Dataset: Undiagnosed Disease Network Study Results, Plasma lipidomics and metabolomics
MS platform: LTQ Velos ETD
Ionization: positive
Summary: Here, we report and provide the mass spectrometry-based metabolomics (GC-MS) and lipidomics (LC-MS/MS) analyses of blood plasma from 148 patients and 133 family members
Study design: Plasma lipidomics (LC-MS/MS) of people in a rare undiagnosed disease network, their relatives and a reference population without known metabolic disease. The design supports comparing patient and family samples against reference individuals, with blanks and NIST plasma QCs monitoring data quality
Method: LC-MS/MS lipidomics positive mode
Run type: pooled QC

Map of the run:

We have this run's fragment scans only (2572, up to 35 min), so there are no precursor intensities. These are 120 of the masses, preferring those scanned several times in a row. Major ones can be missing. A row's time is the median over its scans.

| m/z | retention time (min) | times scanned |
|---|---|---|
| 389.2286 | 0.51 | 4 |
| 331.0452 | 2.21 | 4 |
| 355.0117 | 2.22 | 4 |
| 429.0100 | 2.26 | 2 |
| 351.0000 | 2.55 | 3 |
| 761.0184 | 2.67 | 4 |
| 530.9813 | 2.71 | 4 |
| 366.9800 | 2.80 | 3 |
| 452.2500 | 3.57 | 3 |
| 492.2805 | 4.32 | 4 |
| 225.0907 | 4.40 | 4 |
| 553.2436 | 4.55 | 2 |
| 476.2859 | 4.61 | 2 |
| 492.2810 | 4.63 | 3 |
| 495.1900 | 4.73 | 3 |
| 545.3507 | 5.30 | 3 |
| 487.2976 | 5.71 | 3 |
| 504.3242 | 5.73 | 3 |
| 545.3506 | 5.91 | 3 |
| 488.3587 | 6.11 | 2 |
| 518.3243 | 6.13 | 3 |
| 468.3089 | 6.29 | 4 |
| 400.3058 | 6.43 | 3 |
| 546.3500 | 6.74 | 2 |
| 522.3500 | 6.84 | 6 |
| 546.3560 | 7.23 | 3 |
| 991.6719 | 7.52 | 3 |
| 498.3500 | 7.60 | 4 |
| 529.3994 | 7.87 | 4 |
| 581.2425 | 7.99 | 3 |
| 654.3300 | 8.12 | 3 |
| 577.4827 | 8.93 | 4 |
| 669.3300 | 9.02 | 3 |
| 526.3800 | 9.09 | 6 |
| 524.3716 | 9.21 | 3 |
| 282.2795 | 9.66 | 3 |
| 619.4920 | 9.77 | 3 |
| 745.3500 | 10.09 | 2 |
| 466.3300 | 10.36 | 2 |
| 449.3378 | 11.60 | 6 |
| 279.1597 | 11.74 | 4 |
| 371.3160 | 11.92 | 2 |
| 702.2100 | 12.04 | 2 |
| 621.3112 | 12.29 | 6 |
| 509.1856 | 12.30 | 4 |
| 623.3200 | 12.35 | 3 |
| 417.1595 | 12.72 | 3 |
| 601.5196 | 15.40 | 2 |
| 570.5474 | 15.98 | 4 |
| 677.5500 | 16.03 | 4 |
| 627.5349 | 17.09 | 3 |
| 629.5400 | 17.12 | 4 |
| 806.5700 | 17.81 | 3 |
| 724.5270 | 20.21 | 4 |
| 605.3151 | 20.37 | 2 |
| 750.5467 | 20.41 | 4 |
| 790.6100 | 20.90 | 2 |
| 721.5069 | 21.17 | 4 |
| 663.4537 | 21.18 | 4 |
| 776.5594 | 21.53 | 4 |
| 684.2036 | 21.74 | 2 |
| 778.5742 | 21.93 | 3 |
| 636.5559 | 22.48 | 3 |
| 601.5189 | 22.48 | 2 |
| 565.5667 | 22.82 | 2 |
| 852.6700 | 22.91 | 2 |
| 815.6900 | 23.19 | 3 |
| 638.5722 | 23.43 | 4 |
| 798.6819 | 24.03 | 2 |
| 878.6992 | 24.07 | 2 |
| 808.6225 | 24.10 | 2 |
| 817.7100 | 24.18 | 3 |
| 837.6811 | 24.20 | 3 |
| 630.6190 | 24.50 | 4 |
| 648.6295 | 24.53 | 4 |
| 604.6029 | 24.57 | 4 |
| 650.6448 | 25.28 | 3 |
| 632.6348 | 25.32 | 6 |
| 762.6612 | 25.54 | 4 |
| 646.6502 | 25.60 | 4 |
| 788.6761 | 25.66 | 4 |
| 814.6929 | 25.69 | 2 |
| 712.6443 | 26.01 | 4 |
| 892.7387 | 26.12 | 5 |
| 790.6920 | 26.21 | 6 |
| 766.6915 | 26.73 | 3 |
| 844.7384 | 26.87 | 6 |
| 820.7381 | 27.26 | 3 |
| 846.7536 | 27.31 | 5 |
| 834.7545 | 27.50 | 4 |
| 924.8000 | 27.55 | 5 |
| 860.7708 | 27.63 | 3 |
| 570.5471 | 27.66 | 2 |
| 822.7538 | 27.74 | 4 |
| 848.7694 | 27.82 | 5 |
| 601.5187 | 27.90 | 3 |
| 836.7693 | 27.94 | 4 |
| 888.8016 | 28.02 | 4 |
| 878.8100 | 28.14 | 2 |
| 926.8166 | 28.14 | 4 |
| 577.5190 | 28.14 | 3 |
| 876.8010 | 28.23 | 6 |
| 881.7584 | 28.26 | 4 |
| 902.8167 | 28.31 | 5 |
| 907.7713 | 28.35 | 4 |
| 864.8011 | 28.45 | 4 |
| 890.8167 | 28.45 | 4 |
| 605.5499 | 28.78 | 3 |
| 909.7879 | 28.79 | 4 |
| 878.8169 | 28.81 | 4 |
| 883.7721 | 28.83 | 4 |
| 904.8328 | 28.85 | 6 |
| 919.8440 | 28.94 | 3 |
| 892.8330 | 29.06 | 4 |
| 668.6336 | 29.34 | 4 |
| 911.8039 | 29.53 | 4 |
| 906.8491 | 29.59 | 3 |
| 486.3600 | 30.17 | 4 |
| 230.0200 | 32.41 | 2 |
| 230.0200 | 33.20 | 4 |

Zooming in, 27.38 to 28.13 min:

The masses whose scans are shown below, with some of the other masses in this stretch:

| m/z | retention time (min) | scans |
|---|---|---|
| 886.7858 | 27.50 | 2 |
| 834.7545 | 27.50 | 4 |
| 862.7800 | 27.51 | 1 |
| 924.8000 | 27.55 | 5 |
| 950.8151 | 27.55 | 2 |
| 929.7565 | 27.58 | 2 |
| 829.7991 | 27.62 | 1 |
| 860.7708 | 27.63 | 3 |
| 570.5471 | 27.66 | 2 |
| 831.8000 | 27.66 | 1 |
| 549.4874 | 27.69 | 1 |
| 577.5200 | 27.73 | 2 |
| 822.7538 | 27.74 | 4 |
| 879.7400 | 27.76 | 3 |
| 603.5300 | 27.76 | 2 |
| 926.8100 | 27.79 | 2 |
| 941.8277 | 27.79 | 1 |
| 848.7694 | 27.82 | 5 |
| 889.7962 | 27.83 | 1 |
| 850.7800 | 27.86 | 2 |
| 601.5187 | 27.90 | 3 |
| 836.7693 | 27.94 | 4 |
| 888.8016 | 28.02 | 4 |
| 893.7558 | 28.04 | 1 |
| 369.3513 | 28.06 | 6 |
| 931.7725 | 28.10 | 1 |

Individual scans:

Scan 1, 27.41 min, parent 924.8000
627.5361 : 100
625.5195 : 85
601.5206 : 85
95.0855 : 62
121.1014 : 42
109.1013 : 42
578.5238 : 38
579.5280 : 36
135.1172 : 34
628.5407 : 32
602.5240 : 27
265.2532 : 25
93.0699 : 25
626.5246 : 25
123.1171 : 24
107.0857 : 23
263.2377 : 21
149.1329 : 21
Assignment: triacylglycerol; TG 56:6; C59H102O6; [M+NH4]+. Sum composition; the individual chains are not resolved.
Fragment ions: 93.0699 = C7H9+ | 95.0855 = C7H11+ | 107.0857 = C8H11+ | 109.1013 = C8H13+ | 121.1014 = C9H13+ | 123.1171 = C9H15+ | 135.1172 = C10H15+ | 149.1329 = C11H17+ | 263.2377 = C18H31O+ | 265.2532 = C18H33O+ | 601.5206 = C39H69O4+ | 625.5195 = C41H69O4+ | 627.5361 = C41H71O4+

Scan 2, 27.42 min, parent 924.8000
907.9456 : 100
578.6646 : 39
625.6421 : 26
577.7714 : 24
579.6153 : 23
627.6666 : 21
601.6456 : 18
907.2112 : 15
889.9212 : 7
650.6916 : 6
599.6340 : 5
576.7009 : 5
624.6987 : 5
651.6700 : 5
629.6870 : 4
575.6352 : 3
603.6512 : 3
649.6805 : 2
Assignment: Tentative composition C59H106NO6+.

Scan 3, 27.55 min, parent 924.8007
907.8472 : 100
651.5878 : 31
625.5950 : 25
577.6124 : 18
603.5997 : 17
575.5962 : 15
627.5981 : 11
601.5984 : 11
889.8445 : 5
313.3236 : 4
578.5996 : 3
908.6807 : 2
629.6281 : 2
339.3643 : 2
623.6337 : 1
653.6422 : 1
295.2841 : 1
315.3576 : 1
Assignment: Tentative composition C59H106NO6+.

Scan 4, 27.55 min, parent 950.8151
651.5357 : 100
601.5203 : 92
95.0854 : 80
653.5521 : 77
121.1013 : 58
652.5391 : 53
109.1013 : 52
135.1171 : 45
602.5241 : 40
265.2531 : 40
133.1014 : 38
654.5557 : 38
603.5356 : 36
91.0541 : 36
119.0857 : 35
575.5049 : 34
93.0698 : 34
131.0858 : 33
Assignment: [M+NH4]+ of TG 58:7, C61H104O6 (rule-based lipid annotation).
Fragment ions: 91.0541 = C7H7+ | 93.0698 = C7H9+ | 95.0854 = C7H11+ | 109.1013 = C8H13+ | 119.0857 = C9H11+ | 121.1013 = C9H13+ | 131.0858 = C10H11+ | 133.1014 = C10H13+ | 135.1171 = C10H15+ | 265.2531 = C18H33O+ | 575.5049 = C37H67O4+ | 601.5203 = C39H69O4+ | 603.5356 = C39H71O4+ | 651.5357 = C43H71O4+ | 653.5521 = C43H73O4+

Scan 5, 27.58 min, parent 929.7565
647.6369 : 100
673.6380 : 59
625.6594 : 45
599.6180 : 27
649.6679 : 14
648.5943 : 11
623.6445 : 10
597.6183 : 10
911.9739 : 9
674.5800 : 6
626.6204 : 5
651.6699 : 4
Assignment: Appears at about the same time as scan 1, and together they fit one molecule, C59H102O6, as [M+NH4]+ there and [M+Na]+ here. The ion is then C59H102NaO6+.

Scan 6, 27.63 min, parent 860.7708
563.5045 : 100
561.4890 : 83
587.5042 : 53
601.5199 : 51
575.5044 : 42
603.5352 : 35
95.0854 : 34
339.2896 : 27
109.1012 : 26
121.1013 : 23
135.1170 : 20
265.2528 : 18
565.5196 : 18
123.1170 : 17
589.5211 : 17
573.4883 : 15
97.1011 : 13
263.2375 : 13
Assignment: Level 3: TG 51:3 | C54H98O6 | [M+NH4]+. Only the total of carbons and double bonds is known.
Fragment ions: 95.0854 = C7H11+ | 97.1011 = C7H13+ | 109.1012 = C8H13+ | 121.1013 = C9H13+ | 123.1170 = C9H15+ | 135.1170 = C10H15+ | 263.2375 = C18H31O+ | 265.2528 = C18H33O+ | 339.2896 = C21H39O3+ | 561.4890 = C36H65O4+ | 563.5045 = C36H67O4+ | 565.5196 = C36H69O4+ | 573.4883 = C37H65O4+ | 575.5044 = C37H67O4+ | 587.5042 = C38H67O4+ | 589.5211 = C38H69O4+ | 601.5199 = C39H69O4+ | 603.5352 = C39H71O4+

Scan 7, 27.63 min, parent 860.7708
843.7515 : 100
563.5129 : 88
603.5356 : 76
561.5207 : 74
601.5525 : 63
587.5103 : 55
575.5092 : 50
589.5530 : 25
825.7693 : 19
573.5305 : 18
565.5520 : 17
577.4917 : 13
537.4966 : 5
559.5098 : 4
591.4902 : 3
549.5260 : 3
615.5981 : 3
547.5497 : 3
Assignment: Ion formula C54H102NO6+; adduct and structure open.

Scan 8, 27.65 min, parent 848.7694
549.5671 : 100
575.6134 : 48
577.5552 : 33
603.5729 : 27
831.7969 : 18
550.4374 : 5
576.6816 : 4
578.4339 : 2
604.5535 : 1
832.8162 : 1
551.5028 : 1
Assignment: Tentative composition C53H102NO6+.

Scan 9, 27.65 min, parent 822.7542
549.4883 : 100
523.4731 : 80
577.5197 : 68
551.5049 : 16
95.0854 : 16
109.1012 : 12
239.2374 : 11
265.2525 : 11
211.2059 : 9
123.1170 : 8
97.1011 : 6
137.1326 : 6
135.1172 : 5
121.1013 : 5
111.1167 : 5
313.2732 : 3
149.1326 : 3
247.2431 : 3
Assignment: Lipid: TG 48:1 (C51H96O6, [M+NH4]+).
Fragment ions: 95.0854 = C7H11+ | 97.1011 = C7H13+ | 109.1012 = C8H13+ | 111.1167 = C8H15+ | 121.1013 = C9H13+ | 123.1170 = C9H15+ | 135.1172 = C10H15+ | 137.1326 = C10H17+ | 211.2059 = C14H27O+ | 239.2374 = C16H31O+ | 265.2525 = C18H33O+ | 523.4731 = C33H63O4+ | 549.4883 = C35H65O4+ | 551.5049 = C35H67O4+ | 577.5197 = C37H69O4+

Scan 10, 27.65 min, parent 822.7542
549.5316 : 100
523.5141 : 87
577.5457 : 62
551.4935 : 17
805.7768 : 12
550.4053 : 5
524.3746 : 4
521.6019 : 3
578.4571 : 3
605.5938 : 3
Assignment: Tentative composition C51H100NO6+. This scan alone may not settle the call.

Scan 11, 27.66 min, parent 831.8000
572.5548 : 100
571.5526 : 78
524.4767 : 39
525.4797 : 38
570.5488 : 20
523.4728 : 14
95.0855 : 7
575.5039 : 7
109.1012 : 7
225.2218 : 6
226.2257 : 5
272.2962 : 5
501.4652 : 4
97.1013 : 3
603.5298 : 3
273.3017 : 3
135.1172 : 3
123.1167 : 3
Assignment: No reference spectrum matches. Formula: undetermined. By mass alone: 109.1012 C8H13+, 95.0855 C7H11+.

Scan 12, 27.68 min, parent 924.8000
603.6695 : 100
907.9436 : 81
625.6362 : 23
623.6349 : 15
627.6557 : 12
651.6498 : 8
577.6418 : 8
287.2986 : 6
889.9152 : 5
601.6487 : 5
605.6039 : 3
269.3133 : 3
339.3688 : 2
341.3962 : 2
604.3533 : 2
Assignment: Ion formula C59H106NO6+; adduct and structure open. This scan alone may not settle the call.
Fragment ions: 623.6349 = C41H83O3+

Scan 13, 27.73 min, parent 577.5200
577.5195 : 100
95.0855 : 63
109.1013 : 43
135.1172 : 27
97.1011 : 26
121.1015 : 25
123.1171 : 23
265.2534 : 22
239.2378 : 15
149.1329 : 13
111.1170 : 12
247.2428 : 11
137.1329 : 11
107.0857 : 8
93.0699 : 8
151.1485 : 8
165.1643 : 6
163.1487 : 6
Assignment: Ion formula C37H69O4+; adduct and structure open.
Fragment ions: 93.0699 = C7H9+ | 95.0855 = C7H11+ | 97.1011 = C7H13+ | 107.0857 = C8H11+ | 109.1013 = C8H13+ | 111.1170 = C8H15+ | 121.1015 = C9H13+ | 123.1171 = C9H15+ | 135.1172 = C10H15+ | 137.1329 = C10H17+ | 149.1329 = C11H17+ | 151.1485 = C11H19+ | 163.1487 = C12H19+ | 165.1643 = C12H21+ | 239.2378 = C16H31O+ | 247.2428 = C18H31+ | 265.2534 = C18H33O+ | 577.5195 = precursor

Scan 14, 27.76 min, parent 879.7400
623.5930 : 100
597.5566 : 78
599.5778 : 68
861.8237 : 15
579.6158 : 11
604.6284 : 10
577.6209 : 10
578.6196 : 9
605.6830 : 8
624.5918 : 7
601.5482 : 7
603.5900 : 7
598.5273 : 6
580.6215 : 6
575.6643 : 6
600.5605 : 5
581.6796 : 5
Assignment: Ion formula C55H100NaO6+; adduct and structure open. This scan alone may not settle the call.
Fragment ions: 597.5566 = C39H74NaO2+ | 599.5778 = C41H75O2+

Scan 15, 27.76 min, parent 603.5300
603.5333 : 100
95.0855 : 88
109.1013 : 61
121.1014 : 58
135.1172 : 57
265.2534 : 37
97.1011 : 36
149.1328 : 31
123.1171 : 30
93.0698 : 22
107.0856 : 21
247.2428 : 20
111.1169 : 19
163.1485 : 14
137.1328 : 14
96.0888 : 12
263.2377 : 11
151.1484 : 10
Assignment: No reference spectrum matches. Tentative formulas, best first: C34H71N2O6+, score 0.68. Assuming C34H71N2O6+: fragments: 265.2534 C18H33O+, 263.2377 C18H31O+, 247.2428 C18H31+, 163.1485 C12H19+, 151.1484 C11H19+, 149.1328 C11H17+, 137.1328 C10H17+, 135.1172 C10H15+, 123.1171 C9H15+, 121.1014 C9H13+, 111.1169 C8H15+, 109.1013 C8H13+, 107.0856 C8H11+, 97.1011 C7H13+, 95.0855 C7H11+, 93.0698 C7H9+.

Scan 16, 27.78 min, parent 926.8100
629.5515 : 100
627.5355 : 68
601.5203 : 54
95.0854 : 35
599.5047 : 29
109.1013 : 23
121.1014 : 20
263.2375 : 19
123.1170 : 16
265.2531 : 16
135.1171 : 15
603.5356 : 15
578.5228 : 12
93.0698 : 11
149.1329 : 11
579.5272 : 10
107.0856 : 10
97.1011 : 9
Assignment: Tentative composition C59H106NO6+.

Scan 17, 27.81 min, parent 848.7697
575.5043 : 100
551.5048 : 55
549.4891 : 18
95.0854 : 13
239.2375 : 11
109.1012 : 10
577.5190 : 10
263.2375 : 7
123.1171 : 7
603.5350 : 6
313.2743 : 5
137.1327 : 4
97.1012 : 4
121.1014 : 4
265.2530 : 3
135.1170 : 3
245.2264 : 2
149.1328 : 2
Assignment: [M+NH4]+ of TG 50:2, C53H98O6 (rule-based lipid annotation).
Fragment ions: 95.0854 = C7H11+ | 97.1012 = C7H13+ | 109.1012 = C8H13+ | 123.1171 = C9H15+ | 137.1327 = C10H17+ | 239.2375 = C16H31O+ | 263.2375 = C18H31O+ | 313.2743 = C19H37O3+ | 549.4891 = C35H65O4+ | 551.5048 = C35H67O4+ | 575.5043 = C37H67O4+ | 577.5190 = C37H69O4+ | 603.5350 = C39H71O4+

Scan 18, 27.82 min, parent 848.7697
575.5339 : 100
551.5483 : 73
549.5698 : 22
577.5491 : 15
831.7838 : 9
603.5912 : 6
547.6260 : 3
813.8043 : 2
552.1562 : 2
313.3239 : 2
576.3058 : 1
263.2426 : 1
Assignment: Ion formula C53H102NO6+; adduct and structure open. This scan alone may not settle the call. Some main peaks are unassigned, so the spectrum may be mixed.

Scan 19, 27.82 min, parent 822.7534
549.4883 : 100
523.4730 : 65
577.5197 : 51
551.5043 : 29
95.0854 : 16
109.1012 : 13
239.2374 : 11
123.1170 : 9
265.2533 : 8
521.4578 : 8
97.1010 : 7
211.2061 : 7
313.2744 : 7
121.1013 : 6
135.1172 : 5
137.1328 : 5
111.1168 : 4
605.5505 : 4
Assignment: Lipid: TG 48:1 (C51H96O6, [M+NH4]+). Only the total of carbons and double bonds is known.
Fragment ions: 95.0854 = C7H11+ | 97.1010 = C7H13+ | 109.1012 = C8H13+ | 121.1013 = C9H13+ | 123.1170 = C9H15+ | 135.1172 = C10H15+ | 137.1328 = C10H17+ | 211.2061 = C14H27O+ | 239.2374 = C16H31O+ | 265.2533 = C18H33O+ | 313.2744 = C19H37O3+ | 521.4578 = C33H61O4+ | 523.4730 = C33H63O4+ | 549.4883 = C35H65O4+ | 551.5043 = C35H67O4+ | 577.5197 = C37H69O4+

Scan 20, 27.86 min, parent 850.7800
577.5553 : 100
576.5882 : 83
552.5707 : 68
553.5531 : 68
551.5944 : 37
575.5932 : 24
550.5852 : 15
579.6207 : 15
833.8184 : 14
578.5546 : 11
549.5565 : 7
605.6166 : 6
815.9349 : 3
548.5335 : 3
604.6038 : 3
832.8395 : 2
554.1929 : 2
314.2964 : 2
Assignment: Tentative composition C53H102NO6+. The selected precursor is its M+2 isotope peak.

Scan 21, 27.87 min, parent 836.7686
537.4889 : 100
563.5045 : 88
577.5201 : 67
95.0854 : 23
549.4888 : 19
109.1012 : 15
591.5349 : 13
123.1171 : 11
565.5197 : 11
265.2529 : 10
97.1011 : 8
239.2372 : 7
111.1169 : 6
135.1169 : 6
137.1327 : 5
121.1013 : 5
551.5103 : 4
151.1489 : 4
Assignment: [M+NH4]+ of TG 49:1, C52H98O6 (rule-based lipid annotation).
Fragment ions: 95.0854 = C7H11+ | 97.1011 = C7H13+ | 109.1012 = C8H13+ | 111.1169 = C8H15+ | 121.1013 = C9H13+ | 123.1171 = C9H15+ | 135.1169 = C10H15+ | 137.1327 = C10H17+ | 239.2372 = C16H31O+ | 265.2529 = C18H33O+ | 537.4889 = C34H65O4+ | 549.4888 = C35H65O4+ | 563.5045 = C36H67O4+ | 565.5197 = C36H69O4+ | 577.5201 = C37H69O4+ | 591.5349 = C38H71O4+

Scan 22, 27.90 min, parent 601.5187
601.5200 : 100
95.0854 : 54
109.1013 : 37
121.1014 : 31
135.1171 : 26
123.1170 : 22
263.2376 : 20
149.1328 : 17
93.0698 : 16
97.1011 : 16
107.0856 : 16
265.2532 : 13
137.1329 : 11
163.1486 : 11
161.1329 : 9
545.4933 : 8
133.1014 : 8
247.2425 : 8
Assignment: Tentative composition C39H69O4+.
Fragment ions: 93.0698 = C7H9+ | 95.0854 = C7H11+ | 97.1011 = C7H13+ | 107.0856 = C8H11+ | 109.1013 = C8H13+ | 121.1014 = C9H13+ | 123.1170 = C9H15+ | 133.1014 = C10H13+ | 135.1171 = C10H15+ | 137.1329 = C10H17+ | 149.1328 = C11H17+ | 161.1329 = C12H17+ | 163.1486 = C12H19+ | 247.2425 = C18H31+ | 263.2376 = C18H31O+ | 265.2532 = C18H33O+ | 545.4933 = C36H65O3+ (loss of C3H4O) | 601.5200 = precursor

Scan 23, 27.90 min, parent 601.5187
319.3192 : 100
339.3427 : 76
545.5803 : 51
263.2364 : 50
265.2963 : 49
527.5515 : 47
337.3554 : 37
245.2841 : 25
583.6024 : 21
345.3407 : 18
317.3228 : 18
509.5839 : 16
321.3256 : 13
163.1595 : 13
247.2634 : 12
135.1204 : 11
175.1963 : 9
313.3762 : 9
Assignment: Tentative composition C39H69O4+.

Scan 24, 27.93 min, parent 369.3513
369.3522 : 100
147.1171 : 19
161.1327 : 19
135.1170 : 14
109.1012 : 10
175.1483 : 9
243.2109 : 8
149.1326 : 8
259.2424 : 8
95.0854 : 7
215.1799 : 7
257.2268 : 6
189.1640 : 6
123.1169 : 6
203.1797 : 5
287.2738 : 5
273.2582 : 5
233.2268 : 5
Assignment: Ion formula C27H45+; adduct and structure open.
Fragment ions: 95.0854 = C7H11+ | 109.1012 = C8H13+ | 123.1169 = C9H15+ | 135.1170 = C10H15+ | 147.1171 = C11H15+ | 149.1326 = C11H17+ | 161.1327 = C12H17+ | 175.1483 = C13H19+ (loss of C14H26) | 189.1640 = C14H21+ (loss of C13H24) | 203.1797 = C15H23+ (loss of C12H22) | 215.1799 = C16H23+ (loss of C11H22) | 233.2268 = C17H29+ (loss of C10H16) | 243.2109 = C18H27+ (loss of C9H18) | 257.2268 = C19H29+ (loss of C8H16) | 259.2424 = C19H31+ (loss of C8H14) | 273.2582 = C20H33+ (loss of C7H12) | 287.2738 = C21H35+ (loss of C6H10) | 369.3522 = precursor

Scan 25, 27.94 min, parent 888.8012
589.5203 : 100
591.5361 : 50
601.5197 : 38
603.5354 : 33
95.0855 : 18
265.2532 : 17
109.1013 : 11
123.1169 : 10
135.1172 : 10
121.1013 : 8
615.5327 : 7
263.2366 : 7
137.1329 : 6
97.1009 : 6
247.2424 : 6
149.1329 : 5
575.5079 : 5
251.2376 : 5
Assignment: Lipid: TG 53:3 (C56H102O6, [M+NH4]+). Only the total of carbons and double bonds is known.
Fragment ions: 95.0855 = C7H11+ | 97.1009 = C7H13+ | 109.1013 = C8H13+ | 121.1013 = C9H13+ | 123.1169 = C9H15+ | 135.1172 = C10H15+ | 137.1329 = C10H17+ | 149.1329 = C11H17+ | 247.2424 = C18H31+ | 251.2376 = C17H31O+ | 263.2366 = C18H31O+ | 265.2532 = C18H33O+ | 589.5203 = C38H69O4+ | 591.5361 = C38H71O4+ | 601.5197 = C39H69O4+ | 603.5354 = C39H71O4+ | 615.5327 = C40H71O4+

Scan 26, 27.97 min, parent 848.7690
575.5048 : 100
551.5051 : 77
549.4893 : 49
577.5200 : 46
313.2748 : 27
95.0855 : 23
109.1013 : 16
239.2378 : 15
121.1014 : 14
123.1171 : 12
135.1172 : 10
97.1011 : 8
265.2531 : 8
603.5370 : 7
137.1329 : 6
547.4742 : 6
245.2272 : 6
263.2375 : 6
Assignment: triacylglycerol; TG 50:2; C53H98O6; [M+NH4]+. Only the total of carbons and double bonds is known.
Fragment ions: 95.0855 = C7H11+ | 97.1011 = C7H13+ | 109.1013 = C8H13+ | 121.1014 = C9H13+ | 123.1171 = C9H15+ | 135.1172 = C10H15+ | 137.1329 = C10H17+ | 239.2378 = C16H31O+ | 245.2272 = C18H29+ | 263.2375 = C18H31O+ | 265.2531 = C18H33O+ | 313.2748 = C19H37O3+ | 547.4742 = C35H63O4+ | 549.4893 = C35H65O4+ | 551.5051 = C35H67O4+ | 575.5048 = C37H67O4+ | 577.5200 = C37H69O4+ | 603.5370 = C39H71O4+

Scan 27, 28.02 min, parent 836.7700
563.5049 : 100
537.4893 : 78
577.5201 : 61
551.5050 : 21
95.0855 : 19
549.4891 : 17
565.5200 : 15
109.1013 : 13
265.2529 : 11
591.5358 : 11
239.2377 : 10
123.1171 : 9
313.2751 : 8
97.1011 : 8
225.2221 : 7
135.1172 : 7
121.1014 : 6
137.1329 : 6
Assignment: Level 3: TG 49:1 | C52H98O6 | [M+NH4]+. Sum composition; the individual chains are not resolved.
Fragment ions: 95.0855 = C7H11+ | 97.1011 = C7H13+ | 109.1013 = C8H13+ | 121.1014 = C9H13+ | 123.1171 = C9H15+ | 135.1172 = C10H15+ | 137.1329 = C10H17+ | 225.2221 = C15H29O+ | 239.2377 = C16H31O+ | 265.2529 = C18H33O+ | 313.2751 = C19H37O3+ | 537.4893 = C34H65O4+ | 549.4891 = C35H65O4+ | 551.5050 = C35H67O4+ | 563.5049 = C36H67O4+ | 565.5200 = C36H69O4+ | 577.5201 = C37H69O4+ | 591.5358 = C38H71O4+

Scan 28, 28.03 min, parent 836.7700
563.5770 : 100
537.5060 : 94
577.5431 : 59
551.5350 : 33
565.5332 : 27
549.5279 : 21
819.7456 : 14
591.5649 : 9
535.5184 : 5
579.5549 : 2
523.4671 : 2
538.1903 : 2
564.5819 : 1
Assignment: Tentative composition C52H102NO6+. This scan alone may not settle the call.

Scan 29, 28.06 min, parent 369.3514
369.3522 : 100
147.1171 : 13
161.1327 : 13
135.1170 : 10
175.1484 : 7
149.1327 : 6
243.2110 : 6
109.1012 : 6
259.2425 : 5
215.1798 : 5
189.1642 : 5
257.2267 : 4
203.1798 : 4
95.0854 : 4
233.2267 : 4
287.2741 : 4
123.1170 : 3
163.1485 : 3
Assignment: Ion formula C27H45+; adduct and structure open. Class: Steroids and steroid derivatives.
Fragment ions: 95.0854 = C7H11+ | 109.1012 = C8H13+ | 123.1170 = C9H15+ | 135.1170 = C10H15+ | 147.1171 = C11H15+ | 149.1327 = C11H17+ | 161.1327 = C12H17+ | 163.1485 = C12H19+ | 175.1484 = C13H19+ (loss of C14H26) | 189.1642 = C14H21+ (loss of C13H24) | 203.1798 = C15H23+ (loss of C12H22) | 215.1798 = C16H23+ (loss of C11H22) | 233.2267 = C17H29+ (loss of C10H16) | 243.2110 = C18H27+ (loss of C9H18) | 257.2267 = C19H29+ (loss of C8H16) | 259.2425 = C19H31+ (loss of C8H14) | 287.2741 = C21H35+ (loss of C6H10) | 369.3522 = precursor

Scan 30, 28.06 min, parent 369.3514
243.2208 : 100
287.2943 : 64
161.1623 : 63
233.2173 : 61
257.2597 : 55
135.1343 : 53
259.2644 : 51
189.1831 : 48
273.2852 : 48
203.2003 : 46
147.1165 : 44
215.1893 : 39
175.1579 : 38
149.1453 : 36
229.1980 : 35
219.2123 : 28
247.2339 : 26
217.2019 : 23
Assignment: Tentative composition C27H45+. This scan alone may not settle the call. Some main peaks are unassigned, so the spectrum may be mixed.

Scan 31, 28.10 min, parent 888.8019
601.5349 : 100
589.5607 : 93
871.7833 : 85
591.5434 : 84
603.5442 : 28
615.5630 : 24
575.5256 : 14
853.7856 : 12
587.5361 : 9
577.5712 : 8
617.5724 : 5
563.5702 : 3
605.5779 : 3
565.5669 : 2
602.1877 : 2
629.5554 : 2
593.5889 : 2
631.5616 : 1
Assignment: Tentative composition C56H106NO6+.

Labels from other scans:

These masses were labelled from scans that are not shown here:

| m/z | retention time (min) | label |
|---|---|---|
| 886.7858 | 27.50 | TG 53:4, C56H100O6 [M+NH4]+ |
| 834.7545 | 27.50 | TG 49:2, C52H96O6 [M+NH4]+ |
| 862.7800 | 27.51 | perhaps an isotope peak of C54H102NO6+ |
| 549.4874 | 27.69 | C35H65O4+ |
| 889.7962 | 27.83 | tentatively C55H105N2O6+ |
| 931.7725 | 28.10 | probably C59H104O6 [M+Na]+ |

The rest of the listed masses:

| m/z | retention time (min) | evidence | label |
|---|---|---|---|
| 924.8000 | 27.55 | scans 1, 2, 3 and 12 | TG 56:6, C59H102O6 [M+NH4]+ |
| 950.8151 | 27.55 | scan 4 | TG 58:7, C61H104O6 [M+NH4]+ |
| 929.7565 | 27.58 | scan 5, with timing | probably [M+Na]+ of the molecule that gives 924.8000 (TG 56:6) |
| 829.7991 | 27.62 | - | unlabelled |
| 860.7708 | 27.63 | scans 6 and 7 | TG 51:3, C54H98O6 [M+NH4]+ |
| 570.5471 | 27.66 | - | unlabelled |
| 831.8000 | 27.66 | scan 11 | unlabelled |
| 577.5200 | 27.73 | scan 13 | C37H69O4+ |
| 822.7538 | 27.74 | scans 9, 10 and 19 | TG 48:1, C51H96O6 [M+NH4]+ |
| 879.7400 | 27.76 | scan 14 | probably C55H100NaO6+ |
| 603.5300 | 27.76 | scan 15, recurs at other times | unlabelled (perhaps background, or a peak's tail) |
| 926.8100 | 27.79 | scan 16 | perhaps an isotope peak of C59H106NO6+ |
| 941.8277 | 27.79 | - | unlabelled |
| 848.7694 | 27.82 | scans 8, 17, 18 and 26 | TG 50:2, C53H98O6 [M+NH4]+ |
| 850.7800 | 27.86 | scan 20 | perhaps an isotope peak of C53H102NO6+ |
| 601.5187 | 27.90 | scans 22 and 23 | tentatively C39H69O4+ |
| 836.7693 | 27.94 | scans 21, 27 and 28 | TG 49:1, C52H98O6 [M+NH4]+ |
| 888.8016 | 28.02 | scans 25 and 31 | TG 53:3, C56H102O6 [M+NH4]+ |
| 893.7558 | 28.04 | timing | probably [M+Na]+ of the molecule that gives 888.8016 (TG 53:3) |
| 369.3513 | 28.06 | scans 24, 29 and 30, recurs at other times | C27H45+ (perhaps background, or a peak's tail) |

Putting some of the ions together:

- At 27.55 min, 2 masses probably come from one molecule, TG 56:6 (C59H102O6): 924.8000 [M+NH4]+ and 929.7565 [M+Na]+.
- At 28.02 min, 2 masses probably come from one molecule, TG 53:3 (C56H102O6): 888.8016 [M+NH4]+ and 893.7558 [M+Na]+.